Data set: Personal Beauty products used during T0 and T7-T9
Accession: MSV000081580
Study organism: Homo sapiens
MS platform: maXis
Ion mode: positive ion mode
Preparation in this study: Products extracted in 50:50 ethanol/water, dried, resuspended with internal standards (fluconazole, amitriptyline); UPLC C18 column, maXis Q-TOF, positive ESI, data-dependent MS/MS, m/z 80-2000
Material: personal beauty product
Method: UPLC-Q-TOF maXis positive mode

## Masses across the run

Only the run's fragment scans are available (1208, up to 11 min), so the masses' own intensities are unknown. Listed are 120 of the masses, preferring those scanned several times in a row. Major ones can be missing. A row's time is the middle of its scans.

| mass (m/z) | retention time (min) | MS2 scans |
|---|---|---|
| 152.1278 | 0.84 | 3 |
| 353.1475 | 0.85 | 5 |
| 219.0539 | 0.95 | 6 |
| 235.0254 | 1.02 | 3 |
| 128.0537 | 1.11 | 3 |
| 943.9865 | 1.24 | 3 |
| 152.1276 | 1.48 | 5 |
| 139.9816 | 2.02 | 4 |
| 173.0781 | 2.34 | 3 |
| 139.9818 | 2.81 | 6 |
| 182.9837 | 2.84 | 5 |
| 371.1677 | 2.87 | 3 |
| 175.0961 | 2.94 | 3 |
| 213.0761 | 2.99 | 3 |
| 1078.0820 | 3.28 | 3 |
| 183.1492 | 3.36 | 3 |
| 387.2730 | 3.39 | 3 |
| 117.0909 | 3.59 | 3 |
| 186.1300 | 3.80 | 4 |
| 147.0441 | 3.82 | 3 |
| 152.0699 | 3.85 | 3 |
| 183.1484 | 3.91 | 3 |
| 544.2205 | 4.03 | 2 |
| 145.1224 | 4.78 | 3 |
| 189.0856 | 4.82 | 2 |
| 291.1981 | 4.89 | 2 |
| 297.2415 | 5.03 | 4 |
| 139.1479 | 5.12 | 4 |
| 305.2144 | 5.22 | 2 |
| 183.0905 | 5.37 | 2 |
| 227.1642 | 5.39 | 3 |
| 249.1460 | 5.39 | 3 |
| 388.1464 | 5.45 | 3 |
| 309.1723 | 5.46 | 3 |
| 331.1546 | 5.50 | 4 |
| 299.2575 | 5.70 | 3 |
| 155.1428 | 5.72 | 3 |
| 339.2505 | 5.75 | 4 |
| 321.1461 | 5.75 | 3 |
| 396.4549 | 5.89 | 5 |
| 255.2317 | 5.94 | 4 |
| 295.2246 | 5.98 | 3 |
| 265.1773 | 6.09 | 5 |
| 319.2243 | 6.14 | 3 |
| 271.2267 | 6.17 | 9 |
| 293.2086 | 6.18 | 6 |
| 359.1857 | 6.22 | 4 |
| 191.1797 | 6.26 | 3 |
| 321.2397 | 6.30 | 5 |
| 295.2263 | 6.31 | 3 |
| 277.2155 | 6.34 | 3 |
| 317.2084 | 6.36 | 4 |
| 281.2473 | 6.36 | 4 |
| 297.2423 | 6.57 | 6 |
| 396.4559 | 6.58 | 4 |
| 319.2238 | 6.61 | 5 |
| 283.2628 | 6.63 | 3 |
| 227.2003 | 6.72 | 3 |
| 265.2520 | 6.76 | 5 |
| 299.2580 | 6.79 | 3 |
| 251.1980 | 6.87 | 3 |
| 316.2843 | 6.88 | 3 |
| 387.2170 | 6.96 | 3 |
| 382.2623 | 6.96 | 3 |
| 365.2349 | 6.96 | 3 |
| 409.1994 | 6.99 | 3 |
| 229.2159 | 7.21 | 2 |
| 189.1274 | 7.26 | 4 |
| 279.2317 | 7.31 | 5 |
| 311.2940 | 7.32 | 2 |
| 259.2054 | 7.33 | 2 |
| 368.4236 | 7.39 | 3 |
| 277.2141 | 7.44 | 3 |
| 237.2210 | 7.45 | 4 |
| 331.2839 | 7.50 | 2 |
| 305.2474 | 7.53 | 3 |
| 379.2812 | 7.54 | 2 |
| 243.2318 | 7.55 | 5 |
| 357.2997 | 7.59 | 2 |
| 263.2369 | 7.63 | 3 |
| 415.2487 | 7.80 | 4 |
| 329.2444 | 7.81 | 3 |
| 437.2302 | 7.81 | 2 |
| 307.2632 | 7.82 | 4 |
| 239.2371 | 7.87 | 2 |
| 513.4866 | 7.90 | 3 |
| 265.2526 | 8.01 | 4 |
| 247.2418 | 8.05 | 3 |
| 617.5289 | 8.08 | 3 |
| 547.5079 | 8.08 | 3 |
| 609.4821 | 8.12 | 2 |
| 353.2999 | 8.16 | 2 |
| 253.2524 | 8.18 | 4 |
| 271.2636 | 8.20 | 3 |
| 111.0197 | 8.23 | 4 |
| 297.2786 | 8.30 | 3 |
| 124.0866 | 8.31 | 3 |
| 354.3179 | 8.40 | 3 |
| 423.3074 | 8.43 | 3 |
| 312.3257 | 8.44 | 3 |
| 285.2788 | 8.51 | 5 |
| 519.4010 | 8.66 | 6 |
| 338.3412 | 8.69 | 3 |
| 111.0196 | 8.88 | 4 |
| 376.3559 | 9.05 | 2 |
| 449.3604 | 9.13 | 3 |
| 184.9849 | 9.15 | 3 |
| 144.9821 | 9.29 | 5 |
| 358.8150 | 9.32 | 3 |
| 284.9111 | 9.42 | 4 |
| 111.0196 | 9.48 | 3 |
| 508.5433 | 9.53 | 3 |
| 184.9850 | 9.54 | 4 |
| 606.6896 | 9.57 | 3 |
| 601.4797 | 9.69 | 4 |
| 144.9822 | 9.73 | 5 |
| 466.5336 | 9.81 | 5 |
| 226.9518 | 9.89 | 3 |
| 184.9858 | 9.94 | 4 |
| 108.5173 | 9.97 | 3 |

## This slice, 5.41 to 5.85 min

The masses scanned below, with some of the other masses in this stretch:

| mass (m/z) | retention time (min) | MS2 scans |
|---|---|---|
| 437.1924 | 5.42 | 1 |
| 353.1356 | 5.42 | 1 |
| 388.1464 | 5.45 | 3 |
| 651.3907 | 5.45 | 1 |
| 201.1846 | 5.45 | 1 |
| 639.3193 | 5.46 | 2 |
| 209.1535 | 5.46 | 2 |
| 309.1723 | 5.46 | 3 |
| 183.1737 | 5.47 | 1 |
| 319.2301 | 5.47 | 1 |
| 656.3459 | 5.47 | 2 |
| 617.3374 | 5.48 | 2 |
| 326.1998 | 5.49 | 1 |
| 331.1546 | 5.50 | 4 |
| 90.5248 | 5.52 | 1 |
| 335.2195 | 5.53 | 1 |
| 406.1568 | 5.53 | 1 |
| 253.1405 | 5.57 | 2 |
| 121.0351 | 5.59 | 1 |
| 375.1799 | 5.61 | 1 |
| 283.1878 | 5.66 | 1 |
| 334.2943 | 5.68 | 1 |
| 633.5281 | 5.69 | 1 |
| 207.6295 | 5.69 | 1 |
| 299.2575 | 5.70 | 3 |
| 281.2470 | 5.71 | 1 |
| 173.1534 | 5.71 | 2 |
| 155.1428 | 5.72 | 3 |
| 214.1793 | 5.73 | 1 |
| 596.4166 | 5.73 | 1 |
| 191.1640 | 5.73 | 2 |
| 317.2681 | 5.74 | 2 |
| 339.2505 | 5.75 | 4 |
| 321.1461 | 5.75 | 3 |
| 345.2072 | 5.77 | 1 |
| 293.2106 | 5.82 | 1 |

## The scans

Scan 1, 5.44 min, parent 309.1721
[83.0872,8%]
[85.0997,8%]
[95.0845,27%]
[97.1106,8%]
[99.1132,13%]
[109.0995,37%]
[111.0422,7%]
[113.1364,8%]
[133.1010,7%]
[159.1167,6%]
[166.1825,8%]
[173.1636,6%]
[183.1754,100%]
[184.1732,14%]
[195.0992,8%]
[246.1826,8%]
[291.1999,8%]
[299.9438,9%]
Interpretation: Best ion formula, uncertain: C17H25O5+. This spectrum alone may not be enough to confirm it.

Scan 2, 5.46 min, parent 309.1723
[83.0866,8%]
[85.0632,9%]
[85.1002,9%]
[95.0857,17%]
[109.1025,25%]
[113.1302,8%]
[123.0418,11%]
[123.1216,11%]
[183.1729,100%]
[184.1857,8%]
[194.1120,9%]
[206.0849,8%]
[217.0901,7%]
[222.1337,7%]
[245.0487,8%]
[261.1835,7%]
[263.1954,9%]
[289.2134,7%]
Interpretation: Low-mass fragments fit 109.1025 C8H13+, 95.0857 C7H11+, 85.1002 C6H13+, 83.0866 C6H11+. Candidate ion formulas, none certain: C14H29O5S+, score 0.09.

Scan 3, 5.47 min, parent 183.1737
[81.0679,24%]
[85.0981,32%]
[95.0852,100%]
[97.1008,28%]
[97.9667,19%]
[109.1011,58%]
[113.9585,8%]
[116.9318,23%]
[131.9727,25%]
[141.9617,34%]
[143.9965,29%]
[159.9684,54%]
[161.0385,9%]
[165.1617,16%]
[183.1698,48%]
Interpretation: Best ion formula, uncertain: C12H23O+. This scan alone may not settle the call.

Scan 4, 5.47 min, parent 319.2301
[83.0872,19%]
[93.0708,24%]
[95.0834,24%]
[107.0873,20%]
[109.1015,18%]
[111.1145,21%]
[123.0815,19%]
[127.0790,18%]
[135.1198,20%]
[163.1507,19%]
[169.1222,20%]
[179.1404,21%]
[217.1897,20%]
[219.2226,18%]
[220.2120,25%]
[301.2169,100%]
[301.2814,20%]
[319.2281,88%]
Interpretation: Low-mass fragments fit 123.0815 C8H11O+, 109.1015 C8H13+, 93.0708 C7H9+.

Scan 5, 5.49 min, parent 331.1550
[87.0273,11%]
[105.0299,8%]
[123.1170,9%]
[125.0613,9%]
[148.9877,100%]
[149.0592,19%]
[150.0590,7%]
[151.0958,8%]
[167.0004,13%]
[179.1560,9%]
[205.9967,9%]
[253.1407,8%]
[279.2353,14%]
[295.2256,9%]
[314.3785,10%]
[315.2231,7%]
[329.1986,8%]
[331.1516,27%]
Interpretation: Low-mass fragments fit 123.1170 C9H15+.

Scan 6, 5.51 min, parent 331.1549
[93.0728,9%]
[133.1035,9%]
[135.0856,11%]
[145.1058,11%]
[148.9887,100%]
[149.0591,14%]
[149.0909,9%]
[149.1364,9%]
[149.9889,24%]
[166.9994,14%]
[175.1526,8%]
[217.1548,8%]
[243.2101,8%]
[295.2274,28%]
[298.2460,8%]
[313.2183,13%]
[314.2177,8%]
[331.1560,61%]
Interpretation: Low-mass fragments fit 149.0909 C5H13N2O3+.

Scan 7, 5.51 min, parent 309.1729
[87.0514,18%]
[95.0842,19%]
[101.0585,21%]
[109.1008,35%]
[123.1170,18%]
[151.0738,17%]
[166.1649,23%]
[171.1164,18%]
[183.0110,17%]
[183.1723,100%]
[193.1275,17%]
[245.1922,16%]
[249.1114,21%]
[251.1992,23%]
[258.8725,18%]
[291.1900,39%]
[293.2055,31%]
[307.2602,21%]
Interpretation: Low-mass fragments fit 123.1170 C9H15+.

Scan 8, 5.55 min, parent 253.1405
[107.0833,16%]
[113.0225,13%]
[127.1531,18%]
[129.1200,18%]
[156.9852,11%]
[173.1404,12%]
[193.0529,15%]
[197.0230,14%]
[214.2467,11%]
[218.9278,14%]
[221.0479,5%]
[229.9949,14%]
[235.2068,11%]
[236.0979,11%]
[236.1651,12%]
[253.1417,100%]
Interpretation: Best ion formula, uncertain: C12H22NaO4+. This ion alone may not settle the call. Some main peaks are unassigned, so the spectrum may be mixed.

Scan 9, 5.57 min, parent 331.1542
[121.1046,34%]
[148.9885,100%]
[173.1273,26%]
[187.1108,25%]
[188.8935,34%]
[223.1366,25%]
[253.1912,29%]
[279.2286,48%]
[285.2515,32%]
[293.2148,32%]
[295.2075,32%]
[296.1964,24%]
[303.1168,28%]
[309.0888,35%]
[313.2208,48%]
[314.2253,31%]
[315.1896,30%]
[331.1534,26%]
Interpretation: Unknown.

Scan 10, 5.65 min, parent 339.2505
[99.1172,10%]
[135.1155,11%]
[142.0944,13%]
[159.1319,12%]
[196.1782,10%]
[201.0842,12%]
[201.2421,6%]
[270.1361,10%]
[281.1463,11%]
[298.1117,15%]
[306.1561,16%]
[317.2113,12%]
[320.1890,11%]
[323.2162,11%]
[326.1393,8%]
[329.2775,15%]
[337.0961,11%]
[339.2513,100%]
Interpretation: Best ion formula, uncertain: C18H36NaO4+. This ion alone may not settle the call.

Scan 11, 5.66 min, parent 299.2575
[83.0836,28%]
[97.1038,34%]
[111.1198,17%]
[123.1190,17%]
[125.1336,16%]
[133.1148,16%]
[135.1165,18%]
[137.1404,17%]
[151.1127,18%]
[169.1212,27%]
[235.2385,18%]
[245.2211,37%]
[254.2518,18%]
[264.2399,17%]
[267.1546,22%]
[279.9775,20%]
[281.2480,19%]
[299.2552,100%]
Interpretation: Best ion formula, uncertain: C18H35O3+. Some main peaks are unassigned, so the spectrum may be mixed.

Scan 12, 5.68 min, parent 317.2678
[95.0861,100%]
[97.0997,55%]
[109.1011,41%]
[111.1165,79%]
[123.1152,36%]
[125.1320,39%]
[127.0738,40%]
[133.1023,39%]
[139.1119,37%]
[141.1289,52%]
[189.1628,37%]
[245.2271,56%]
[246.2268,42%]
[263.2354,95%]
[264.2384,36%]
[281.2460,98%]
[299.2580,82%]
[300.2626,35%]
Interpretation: Best ion formula, uncertain: C18H37O4+. Estimated probability 0.85. Class: Fatty Acyls.
Assigned peaks:
299.2580 = C18H35O3+ loss of H2O
281.2460 = C18H33O2+ loss of 2 H2O
263.2354 = C18H31O+ loss of 3 H2O
245.2271 = C18H29+
139.1119 = C9H15O+
133.1023 = C10H13+
127.0738 = C7H11O2+
125.1320 = C9H17+ loss of C9H20O4
111.1165 = C8H15+
109.1011 = C8H13+
97.0997 = C7H13+
95.0861 = C7H11+

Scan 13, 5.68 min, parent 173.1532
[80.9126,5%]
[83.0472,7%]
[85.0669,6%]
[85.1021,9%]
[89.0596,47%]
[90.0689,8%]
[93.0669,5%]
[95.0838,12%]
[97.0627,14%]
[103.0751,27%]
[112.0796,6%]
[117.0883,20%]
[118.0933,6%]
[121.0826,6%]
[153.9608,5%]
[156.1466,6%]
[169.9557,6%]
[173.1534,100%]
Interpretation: Ion formula C10H21O2+; adduct and structure open. This scan alone may not settle the call.

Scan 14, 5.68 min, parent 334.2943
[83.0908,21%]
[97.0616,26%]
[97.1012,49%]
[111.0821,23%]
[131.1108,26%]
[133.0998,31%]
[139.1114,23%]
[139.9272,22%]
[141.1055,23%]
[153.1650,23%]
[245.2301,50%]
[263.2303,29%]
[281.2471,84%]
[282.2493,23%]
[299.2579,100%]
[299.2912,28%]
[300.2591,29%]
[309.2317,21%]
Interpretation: Tentatively 9,10-Dihydroxystearic acid, CCCCCCCCC(O)C(O)CCCCCCCC(=O)O or a related isomer (C18H36O4, [M+NH4]+). Some main peaks are unassigned, so the spectrum may be mixed.

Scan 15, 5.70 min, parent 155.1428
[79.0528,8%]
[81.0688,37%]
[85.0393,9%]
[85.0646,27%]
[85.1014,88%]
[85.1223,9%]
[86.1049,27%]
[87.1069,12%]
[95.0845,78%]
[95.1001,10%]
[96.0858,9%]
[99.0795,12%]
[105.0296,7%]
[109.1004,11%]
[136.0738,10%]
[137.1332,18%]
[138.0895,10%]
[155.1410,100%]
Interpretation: Losses from the precursor: C2H6O to 109.1004, C4H8 to 99.0795. Candidate ion formulas, none certain: C10H19O+, score 0.91. Top candidate: [M+H]+ of C10H18O. Assuming C10H19O+: peaks explained: 137.1332 C10H17+, 109.1004 C8H13+, 99.0795 C6H11O+, 95.0845 C7H11+, 85.1014 C6H13+, 85.0646 C5H9O+, 81.0688 C6H9+, 79.0528 C6H7+.

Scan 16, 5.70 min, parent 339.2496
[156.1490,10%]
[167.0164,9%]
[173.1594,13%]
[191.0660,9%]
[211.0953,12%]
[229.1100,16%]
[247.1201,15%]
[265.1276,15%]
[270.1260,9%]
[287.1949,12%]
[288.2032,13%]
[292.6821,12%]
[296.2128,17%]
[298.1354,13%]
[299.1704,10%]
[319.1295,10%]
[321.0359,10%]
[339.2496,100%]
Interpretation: Appears at about the same time as scan 14, and the two masses fit one molecule, C18H36O4, as [M+NH4]+ there and [M+Na]+ here. The ion is then C18H36NaO4+.

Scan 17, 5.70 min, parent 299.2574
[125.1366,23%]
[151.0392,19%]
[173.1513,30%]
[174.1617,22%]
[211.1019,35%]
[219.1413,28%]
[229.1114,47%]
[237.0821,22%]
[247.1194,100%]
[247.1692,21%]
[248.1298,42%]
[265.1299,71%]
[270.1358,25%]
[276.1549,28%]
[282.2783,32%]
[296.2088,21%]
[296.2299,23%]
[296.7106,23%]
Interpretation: Best ion formula, uncertain: C18H35O3+. This scan alone may not settle the call. Some main peaks are unassigned, so the spectrum may be mixed.

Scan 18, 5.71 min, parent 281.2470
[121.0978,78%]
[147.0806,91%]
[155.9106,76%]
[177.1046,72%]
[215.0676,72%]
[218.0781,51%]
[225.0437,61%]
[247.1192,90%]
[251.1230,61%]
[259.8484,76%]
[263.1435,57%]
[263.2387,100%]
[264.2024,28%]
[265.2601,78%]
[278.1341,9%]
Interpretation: Ion formula C18H33O2+; adduct and structure open. This scan alone may not settle the call. Some main peaks are unassigned, so the spectrum may be mixed.

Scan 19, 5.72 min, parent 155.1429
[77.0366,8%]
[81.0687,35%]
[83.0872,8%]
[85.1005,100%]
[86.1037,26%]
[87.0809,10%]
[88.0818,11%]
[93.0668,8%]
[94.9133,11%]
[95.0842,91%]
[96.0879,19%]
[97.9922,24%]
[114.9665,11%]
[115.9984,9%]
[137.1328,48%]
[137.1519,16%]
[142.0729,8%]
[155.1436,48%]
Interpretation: Likely formula C10H18O ([M+H]+, ion C10H19O+). This scan alone may not settle the call. Estimated probability 0.73.
Assigned peaks:
155.1436 = precursor
137.1328 = C10H17+ loss of H2O
95.0842 = C7H11+ loss of C3H8O
87.0809 = C5H11O+ loss of C5H8
85.1005 = C6H13+ loss of C4H6O
81.0687 = C6H9+ loss of C4H10O
Ranked candidates for C10H18O [M+H]+:
0.24 Eucalyptol, CC12CCC(CC1)C(C)(C)O2
0.04 menthone, CC1CCC(C(C)C)C(=O)C1
0.03 beta-Terpineol, C=C(C)C1CCC(C)(O)CC1
0.69 something else

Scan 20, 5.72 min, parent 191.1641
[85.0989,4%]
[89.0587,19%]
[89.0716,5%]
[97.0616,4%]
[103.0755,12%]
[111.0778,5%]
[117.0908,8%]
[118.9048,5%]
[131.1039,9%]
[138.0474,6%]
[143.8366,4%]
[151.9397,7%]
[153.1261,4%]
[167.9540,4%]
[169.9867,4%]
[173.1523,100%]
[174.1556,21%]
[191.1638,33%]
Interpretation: Best ion formula, uncertain: C10H23O3+. Estimated probability 0.57.
Assigned peaks:
191.1638 = precursor
173.1523 = C10H21O2+ loss of H2O
117.0908 = C6H13O2+ loss of C4H10O
103.0755 = C5H11O2+ loss of C5H12O
89.0587 = C4H9O2+ loss of C6H14O

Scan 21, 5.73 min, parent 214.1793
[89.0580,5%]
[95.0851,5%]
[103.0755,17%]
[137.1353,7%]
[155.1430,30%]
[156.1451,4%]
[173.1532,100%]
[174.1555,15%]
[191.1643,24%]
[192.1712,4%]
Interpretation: Candidate ion formulas, none certain: C12H24NO2+, score 0.32.

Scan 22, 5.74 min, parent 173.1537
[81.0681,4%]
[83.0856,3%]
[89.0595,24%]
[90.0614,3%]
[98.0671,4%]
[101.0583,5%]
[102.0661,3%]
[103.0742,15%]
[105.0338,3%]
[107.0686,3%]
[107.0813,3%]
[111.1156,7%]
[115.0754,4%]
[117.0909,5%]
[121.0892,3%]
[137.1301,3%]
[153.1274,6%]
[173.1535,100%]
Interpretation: [M+H]+ of C10H20O2; best candidate, uncertain: Capric acid, CCCCCCCCCC(=O)O. Estimated probability 0.58. Class: Fatty Acyls.
Assigned peaks:
173.1535 = precursor
117.0909 = C6H13O2+ loss of C4H8
115.0754 = C6H11O2+ loss of C4H10
111.1156 = C8H15+ loss of C2H6O2
103.0742 = C5H11O2+ loss of C5H10
101.0583 = C5H9O2+ loss of C5H12
83.0856 = C6H11+ loss of C4H10O2
Ranked candidates for C10H20O2 [M+H]+:
0.58 Capric acid, CCCCCCCCCC(=O)O
0.42 something else

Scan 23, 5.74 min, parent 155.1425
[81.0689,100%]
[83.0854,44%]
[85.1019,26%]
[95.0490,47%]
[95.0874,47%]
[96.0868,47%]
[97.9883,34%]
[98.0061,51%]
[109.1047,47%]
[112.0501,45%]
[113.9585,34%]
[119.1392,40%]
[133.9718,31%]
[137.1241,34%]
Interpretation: Likely formula C10H18O ([M+H]+, ion C10H19O+). Some main peaks are unassigned, so the spectrum may be mixed.

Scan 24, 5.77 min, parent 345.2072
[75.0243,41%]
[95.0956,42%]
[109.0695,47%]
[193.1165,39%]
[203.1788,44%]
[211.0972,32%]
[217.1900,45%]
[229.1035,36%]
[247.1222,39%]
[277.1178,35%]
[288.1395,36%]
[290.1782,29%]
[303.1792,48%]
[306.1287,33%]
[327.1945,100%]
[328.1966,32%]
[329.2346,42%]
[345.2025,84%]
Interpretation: Best ion formula, uncertain: C21H29O4+. Some main peaks are unassigned, so the spectrum may be mixed.

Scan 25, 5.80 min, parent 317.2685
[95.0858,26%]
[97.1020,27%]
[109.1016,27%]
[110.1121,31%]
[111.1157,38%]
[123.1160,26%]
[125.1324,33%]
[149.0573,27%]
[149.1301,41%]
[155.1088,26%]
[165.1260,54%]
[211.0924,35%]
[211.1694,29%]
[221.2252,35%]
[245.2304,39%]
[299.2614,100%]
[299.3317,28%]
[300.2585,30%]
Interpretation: Comes out with scan 14, and the two masses fit one molecule, C18H36O4, as [M+NH4]+ there and [M+H]+ here. So this ion is probably C18H37O4+.

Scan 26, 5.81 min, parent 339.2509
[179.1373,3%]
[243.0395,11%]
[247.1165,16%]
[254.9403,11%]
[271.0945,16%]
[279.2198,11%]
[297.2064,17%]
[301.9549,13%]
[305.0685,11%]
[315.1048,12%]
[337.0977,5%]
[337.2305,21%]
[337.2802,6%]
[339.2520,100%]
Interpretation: Appears at about the same time as scan 14, and together they fit one molecule, C18H36O4, as [M+NH4]+ there and [M+Na]+ here. That would make the ion C18H36NaO4+.

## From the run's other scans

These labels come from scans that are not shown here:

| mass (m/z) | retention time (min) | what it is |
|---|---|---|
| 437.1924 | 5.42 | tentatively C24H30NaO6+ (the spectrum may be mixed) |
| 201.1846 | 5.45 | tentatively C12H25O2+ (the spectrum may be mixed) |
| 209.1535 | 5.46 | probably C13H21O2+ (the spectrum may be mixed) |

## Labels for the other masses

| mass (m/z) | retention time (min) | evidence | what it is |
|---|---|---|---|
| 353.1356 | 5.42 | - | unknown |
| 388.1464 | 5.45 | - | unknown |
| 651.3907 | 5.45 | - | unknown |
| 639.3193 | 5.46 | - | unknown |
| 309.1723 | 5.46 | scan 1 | tentatively C17H25O5+ |
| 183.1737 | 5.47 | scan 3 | tentatively C12H23O+ |
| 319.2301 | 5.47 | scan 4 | unknown |
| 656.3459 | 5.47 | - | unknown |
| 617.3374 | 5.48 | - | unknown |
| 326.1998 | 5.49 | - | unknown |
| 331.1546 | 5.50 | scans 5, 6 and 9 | unknown |
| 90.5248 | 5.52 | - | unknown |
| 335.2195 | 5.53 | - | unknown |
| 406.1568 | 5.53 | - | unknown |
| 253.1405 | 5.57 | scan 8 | tentatively C12H22NaO4+ (the spectrum may be mixed) |
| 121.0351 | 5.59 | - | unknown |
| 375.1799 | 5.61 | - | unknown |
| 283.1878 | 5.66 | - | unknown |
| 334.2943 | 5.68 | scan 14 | tentatively 9,10-Dihydroxystearic acid or an isomer, C18H36O4 [M+NH4]+ (the spectrum may be mixed) |
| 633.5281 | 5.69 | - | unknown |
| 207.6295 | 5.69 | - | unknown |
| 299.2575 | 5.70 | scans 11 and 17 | tentatively C18H35O3+ (the spectrum may be mixed) |
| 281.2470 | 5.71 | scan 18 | probably C18H33O2+ (the spectrum may be mixed) |
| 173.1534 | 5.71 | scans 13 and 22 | tentatively Capric acid, C10H20O2 [M+H]+ |
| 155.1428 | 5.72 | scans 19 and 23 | probably C10H18O [M+H]+ |
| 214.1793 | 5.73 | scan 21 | unknown |
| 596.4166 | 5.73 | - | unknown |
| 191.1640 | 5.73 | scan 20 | tentatively C10H23O3+ |
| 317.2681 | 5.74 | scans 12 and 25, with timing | probably [M+H]+ of the molecule that gives 334.2943 (tentatively 9,10-Dihydroxystearic acid or an isomer) |
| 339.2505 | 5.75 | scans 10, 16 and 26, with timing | probably [M+Na]+ of the molecule that gives 334.2943 (tentatively 9,10-Dihydroxystearic acid or an isomer) |
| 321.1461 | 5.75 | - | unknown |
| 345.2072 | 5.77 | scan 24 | tentatively C21H29O4+ (the spectrum may be mixed) |
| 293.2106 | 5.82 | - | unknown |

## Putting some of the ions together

- At 5.68 min, 3 masses probably come from one molecule, tentatively 9,10-Dihydroxystearic acid or an isomer (C18H36O4): 334.2943 [M+NH4]+, 317.2681 [M+H]+ and 339.2505 [M+Na]+.